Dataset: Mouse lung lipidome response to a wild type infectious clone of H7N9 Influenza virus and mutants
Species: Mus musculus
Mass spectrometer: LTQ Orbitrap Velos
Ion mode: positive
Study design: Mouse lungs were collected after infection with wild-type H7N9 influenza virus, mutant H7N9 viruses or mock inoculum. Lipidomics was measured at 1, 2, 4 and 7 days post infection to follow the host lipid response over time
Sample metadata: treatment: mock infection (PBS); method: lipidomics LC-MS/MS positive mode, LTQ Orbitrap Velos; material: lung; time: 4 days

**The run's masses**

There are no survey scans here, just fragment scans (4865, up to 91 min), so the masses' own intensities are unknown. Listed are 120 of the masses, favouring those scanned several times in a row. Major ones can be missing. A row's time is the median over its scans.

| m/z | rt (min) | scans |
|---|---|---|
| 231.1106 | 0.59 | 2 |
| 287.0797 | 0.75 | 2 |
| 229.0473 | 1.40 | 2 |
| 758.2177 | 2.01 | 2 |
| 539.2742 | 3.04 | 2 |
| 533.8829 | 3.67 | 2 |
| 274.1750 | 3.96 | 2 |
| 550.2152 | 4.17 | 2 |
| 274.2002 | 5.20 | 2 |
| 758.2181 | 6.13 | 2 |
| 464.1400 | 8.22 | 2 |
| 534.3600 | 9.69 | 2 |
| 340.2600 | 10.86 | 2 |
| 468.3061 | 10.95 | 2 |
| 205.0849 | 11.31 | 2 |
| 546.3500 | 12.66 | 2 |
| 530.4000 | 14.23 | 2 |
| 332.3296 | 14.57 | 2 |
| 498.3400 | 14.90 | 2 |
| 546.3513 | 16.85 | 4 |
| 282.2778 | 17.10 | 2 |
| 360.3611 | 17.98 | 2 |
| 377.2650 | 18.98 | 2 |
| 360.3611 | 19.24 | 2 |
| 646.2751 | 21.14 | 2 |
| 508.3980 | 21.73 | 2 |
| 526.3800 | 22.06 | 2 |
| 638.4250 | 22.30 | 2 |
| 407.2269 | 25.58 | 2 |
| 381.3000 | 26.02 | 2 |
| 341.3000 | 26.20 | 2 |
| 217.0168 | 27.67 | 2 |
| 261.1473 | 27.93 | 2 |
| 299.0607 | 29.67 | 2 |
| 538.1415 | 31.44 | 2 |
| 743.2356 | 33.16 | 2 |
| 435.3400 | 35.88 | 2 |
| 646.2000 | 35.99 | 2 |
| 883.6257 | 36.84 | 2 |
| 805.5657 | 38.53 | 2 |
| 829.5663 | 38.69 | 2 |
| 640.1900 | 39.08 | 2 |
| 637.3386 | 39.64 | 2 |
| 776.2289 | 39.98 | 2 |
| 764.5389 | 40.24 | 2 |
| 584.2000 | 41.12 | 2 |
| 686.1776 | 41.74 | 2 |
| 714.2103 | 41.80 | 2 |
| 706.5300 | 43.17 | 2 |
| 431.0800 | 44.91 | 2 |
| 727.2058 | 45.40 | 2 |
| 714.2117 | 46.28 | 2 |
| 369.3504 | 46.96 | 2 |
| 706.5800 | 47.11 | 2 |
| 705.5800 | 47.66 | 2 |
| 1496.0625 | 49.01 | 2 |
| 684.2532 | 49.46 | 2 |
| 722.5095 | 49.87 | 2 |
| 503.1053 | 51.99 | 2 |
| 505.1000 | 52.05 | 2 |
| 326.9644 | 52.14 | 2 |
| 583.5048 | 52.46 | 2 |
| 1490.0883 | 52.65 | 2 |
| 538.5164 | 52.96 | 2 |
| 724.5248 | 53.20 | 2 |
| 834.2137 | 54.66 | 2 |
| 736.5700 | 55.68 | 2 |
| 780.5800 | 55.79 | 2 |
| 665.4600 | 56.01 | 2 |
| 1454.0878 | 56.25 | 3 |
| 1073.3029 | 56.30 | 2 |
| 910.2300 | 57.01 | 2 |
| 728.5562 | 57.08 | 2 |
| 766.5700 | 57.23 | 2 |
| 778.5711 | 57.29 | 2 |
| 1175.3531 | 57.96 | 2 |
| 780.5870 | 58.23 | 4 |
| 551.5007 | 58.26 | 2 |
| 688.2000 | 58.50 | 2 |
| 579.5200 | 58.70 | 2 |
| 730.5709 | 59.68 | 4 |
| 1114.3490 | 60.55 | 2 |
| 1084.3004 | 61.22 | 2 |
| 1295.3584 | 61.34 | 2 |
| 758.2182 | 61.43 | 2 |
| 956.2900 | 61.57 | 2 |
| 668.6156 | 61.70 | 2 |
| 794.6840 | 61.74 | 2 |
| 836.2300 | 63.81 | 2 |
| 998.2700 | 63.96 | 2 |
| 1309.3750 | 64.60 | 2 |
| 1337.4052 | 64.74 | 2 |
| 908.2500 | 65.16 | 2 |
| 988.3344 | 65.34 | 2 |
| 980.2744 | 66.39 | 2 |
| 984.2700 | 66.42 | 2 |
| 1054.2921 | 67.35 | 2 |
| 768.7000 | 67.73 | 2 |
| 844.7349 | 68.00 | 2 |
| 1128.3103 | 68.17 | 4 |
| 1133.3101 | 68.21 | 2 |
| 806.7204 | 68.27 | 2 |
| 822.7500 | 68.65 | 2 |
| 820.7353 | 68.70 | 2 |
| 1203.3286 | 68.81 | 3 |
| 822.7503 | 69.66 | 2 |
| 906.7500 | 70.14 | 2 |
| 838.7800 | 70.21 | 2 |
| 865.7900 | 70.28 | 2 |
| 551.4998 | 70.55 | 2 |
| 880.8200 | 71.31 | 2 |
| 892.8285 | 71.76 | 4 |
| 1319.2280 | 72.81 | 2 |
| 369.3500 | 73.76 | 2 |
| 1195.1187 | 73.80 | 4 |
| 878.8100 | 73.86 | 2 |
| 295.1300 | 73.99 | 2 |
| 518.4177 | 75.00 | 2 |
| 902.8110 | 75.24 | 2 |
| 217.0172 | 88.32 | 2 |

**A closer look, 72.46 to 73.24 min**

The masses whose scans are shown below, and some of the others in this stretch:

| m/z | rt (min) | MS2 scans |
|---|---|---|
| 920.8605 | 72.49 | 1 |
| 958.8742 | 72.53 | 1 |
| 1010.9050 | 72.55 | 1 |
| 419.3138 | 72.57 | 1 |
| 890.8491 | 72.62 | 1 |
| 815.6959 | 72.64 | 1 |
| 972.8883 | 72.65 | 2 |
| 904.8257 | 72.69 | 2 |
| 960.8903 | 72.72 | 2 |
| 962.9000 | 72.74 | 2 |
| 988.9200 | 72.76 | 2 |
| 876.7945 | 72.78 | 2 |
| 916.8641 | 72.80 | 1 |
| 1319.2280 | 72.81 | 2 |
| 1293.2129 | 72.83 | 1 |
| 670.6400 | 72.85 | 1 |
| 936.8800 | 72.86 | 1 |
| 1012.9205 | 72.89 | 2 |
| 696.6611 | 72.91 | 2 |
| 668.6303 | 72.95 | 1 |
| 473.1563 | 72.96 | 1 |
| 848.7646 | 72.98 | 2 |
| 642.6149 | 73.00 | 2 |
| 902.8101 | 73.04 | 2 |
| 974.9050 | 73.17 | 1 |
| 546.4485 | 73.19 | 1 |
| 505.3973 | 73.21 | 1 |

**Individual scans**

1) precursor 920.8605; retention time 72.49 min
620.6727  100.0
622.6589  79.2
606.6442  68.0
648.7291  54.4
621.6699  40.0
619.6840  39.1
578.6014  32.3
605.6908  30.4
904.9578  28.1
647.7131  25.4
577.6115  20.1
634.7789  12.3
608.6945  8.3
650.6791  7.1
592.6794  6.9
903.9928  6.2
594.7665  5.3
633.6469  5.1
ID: Ion formula probably C58H114NO6+.

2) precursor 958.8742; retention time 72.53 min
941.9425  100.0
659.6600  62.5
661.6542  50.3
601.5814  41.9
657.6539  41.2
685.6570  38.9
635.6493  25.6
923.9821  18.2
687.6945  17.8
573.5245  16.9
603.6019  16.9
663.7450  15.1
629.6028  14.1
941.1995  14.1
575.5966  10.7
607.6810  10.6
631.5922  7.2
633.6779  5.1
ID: Ion formula probably C61H116NO6+.

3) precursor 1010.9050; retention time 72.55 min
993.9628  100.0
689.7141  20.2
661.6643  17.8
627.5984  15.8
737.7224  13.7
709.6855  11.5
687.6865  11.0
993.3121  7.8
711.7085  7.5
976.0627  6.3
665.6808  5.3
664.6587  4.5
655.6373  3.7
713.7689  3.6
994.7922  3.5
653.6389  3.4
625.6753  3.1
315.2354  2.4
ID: Ion formula probably C65H120NO6+. Much of the strong signal is not assigned to this ion.

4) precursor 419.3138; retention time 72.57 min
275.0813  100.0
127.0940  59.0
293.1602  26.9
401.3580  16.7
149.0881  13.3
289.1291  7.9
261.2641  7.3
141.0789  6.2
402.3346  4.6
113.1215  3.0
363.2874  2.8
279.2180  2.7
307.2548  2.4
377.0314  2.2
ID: Composition C26H43O4+; not identified further. This scan alone may not settle the call. Much of the strong signal is not assigned to this ion.

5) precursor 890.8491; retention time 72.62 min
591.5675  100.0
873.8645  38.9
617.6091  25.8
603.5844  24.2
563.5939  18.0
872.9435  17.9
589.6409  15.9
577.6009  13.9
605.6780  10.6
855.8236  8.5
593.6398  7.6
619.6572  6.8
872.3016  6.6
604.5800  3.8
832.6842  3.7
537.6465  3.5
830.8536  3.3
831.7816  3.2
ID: Composition C57H112NO5+; not identified further.

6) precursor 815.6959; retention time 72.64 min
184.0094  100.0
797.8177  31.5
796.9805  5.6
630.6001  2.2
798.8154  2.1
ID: Ion formula probably C47H96N2O6P+. Much of the strong signal is not assigned to this ion.

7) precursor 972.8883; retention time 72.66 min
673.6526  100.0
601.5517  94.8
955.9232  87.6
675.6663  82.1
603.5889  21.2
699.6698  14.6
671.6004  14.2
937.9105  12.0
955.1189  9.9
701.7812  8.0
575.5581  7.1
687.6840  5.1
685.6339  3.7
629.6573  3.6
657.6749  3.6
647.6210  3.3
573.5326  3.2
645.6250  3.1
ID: Ion formula probably C62H118NO6+.

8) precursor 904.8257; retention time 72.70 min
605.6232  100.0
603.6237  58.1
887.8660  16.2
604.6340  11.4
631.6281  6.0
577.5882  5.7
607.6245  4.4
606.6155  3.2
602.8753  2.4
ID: Ion C57H110NO6+, likely [M+NH4]+ of C57H106O6; structure open. This scan alone may not settle the call.
Peak formulas, by exact mass: 577.5882 C39H77O2+; 605.6232 C41H81O2+

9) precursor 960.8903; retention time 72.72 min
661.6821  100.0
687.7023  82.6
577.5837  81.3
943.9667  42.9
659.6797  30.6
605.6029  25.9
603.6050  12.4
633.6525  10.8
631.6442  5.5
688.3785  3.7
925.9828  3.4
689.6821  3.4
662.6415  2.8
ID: Ion C61H118NO6+, likely [M+NH4]+ of C61H114O6; structure open.
Peak formulas, by exact mass: 603.6050 C41H79O2+; 633.6525 C43H85O2+; 661.6821 C45H89O2+; 687.7023 C47H91O2+

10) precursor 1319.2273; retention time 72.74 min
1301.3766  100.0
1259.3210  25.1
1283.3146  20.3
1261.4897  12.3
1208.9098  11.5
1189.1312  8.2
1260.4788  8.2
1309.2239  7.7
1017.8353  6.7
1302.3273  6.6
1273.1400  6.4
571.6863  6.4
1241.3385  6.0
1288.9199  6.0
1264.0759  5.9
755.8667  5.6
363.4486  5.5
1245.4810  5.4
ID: Ion formula probably C90H160NO4+. This ion alone may not settle the call.

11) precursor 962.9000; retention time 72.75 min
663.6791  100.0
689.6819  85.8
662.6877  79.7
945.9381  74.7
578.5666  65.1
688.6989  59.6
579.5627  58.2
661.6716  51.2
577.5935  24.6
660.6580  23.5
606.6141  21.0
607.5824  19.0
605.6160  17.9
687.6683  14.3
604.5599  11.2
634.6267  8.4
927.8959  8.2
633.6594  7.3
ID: Ion formula probably C61H118NO6+. What was isolated is the M+2 isotope of that ion.

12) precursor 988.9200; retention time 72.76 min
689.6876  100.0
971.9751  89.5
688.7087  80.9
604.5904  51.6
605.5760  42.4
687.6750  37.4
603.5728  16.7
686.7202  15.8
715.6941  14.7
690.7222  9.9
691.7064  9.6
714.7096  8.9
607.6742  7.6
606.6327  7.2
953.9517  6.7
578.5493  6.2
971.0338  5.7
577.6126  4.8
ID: Ion formula probably C63H122NO6+.

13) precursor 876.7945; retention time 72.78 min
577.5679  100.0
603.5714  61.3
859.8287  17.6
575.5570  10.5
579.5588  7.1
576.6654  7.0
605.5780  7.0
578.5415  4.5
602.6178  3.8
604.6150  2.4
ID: Composition C55H106NO6+; not identified further. This scan alone may not settle the call.

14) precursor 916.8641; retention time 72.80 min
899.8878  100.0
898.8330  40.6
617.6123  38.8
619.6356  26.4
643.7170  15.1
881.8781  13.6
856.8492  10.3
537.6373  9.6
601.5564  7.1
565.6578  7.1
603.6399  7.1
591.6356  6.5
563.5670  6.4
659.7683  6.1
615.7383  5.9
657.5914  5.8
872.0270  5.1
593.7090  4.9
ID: Ion formula probably C59H114NO5+.

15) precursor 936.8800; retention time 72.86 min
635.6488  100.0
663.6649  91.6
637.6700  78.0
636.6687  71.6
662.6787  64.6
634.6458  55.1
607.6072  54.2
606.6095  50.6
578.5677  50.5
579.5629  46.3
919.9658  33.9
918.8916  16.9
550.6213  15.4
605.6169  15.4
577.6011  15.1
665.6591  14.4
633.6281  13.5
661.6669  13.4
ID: Composition C59H116NO6+; not identified further. What was isolated is the M+2 isotope of that ion.

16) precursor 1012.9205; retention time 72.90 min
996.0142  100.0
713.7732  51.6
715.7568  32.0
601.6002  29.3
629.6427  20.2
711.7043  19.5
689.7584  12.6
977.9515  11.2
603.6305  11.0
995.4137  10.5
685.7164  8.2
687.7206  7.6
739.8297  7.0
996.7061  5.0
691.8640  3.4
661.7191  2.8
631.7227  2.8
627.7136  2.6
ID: Ion formula probably C65H122NO6+.

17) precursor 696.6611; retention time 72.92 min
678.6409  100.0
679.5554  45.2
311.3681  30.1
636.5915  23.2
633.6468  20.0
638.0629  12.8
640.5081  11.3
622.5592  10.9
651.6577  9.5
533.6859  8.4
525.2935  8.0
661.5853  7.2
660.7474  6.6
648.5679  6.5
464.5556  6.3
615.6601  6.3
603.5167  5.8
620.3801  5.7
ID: Likely inorganic or metal-containing ion.

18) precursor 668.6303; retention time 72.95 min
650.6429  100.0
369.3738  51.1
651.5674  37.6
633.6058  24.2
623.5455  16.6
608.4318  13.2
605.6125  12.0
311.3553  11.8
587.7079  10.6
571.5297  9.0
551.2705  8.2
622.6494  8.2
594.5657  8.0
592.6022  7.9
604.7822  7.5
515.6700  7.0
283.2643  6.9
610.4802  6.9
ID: Ion formula probably C45H82NO2+. This scan alone may not settle the call.

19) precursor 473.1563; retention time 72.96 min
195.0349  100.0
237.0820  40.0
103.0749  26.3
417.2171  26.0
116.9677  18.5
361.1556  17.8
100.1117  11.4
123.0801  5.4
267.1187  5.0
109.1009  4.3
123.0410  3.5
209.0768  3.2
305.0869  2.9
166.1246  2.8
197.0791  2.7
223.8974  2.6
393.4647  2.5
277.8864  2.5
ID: Fragments with one fitting formula: 123.0801 C8H11O+, 103.0749 C5H11O2+, 100.1117 C6H14N+.

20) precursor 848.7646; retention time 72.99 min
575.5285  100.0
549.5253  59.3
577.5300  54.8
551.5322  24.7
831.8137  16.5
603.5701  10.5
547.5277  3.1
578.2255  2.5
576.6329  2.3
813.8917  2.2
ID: Composition C53H102NO6+; not identified further. This scan alone may not settle the call.

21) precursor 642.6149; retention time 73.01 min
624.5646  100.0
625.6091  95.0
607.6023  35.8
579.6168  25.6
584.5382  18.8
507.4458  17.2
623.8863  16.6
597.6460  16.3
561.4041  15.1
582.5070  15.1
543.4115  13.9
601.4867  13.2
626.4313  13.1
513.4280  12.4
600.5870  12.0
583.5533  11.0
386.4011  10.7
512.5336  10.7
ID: Composition C43H80NO2+; not identified further. This scan alone may not settle the call.

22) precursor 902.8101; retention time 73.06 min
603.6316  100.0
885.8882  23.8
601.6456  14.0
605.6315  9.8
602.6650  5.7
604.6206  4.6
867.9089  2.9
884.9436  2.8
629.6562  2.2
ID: Ion formula probably C57H108NO6+.

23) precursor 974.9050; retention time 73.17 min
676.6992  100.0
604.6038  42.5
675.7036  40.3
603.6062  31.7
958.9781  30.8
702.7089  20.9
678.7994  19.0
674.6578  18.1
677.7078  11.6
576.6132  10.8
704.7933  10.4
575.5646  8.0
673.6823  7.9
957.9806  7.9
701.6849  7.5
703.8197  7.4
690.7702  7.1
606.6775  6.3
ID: Ion formula probably C62H120NO6+.

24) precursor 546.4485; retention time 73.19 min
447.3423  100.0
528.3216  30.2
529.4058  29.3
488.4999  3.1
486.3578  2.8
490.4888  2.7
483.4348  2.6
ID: Ion formula probably C34H60NO4+. This scan alone may not settle the call. Much of the strong signal is not assigned to this ion.

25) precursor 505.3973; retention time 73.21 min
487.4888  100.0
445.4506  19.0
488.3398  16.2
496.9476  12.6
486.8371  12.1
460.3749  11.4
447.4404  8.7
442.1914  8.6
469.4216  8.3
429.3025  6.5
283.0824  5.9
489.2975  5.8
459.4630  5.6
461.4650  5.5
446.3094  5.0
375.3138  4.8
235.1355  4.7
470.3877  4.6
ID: Ion formula probably C30H53N2O4+. This scan alone may not settle the call. Much of the strong signal is not assigned to this ion.

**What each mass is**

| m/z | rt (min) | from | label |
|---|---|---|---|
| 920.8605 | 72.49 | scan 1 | tentatively C58H114NO6+ |
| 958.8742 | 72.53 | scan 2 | tentatively C61H116NO6+ |
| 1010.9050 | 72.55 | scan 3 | tentatively C65H120NO6+ (the spectrum may be mixed) |
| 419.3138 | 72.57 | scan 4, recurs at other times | probably C26H43O4+ (the spectrum may be mixed) (perhaps background, or a peak's tail) |
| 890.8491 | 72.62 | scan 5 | probably C57H112NO5+ |
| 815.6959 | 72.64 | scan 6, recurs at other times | tentatively C47H96N2O6P+ (the spectrum may be mixed) (perhaps background, or a peak's tail) |
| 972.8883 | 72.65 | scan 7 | tentatively C62H118NO6+ |
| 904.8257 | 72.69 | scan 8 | probably C57H106O6 [M+NH4]+ |
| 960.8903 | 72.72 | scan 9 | probably C61H114O6 [M+NH4]+ |
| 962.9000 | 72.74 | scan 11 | perhaps an isotope peak of C61H118NO6+ |
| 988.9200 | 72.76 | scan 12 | tentatively C63H122NO6+ |
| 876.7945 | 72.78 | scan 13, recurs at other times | probably C55H106NO6+ (perhaps background, or a peak's tail) |
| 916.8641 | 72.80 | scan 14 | tentatively C59H114NO5+ |
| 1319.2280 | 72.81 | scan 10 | tentatively C90H160NO4+ |
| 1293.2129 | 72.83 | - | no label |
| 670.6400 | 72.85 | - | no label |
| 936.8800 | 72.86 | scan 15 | perhaps an isotope peak of C59H116NO6+ |
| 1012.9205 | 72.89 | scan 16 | tentatively C65H122NO6+ |
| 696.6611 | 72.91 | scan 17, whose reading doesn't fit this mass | no label |
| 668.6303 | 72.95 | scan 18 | tentatively C45H82NO2+ |
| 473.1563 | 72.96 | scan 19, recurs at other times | no label (perhaps background, or a peak's tail) |
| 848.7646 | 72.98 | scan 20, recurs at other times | probably C53H102NO6+ (perhaps background, or a peak's tail) |
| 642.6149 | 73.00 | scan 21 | probably C43H80NO2+ |
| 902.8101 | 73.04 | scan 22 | tentatively C57H108NO6+ |
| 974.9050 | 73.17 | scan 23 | tentatively C62H120NO6+ |
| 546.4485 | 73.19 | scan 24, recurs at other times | tentatively C34H60NO4+ (the spectrum may be mixed) (perhaps background, or a peak's tail) |
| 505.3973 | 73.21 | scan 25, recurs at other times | tentatively C30H53N2O4+ (the spectrum may be mixed) (perhaps background, or a peak's tail) |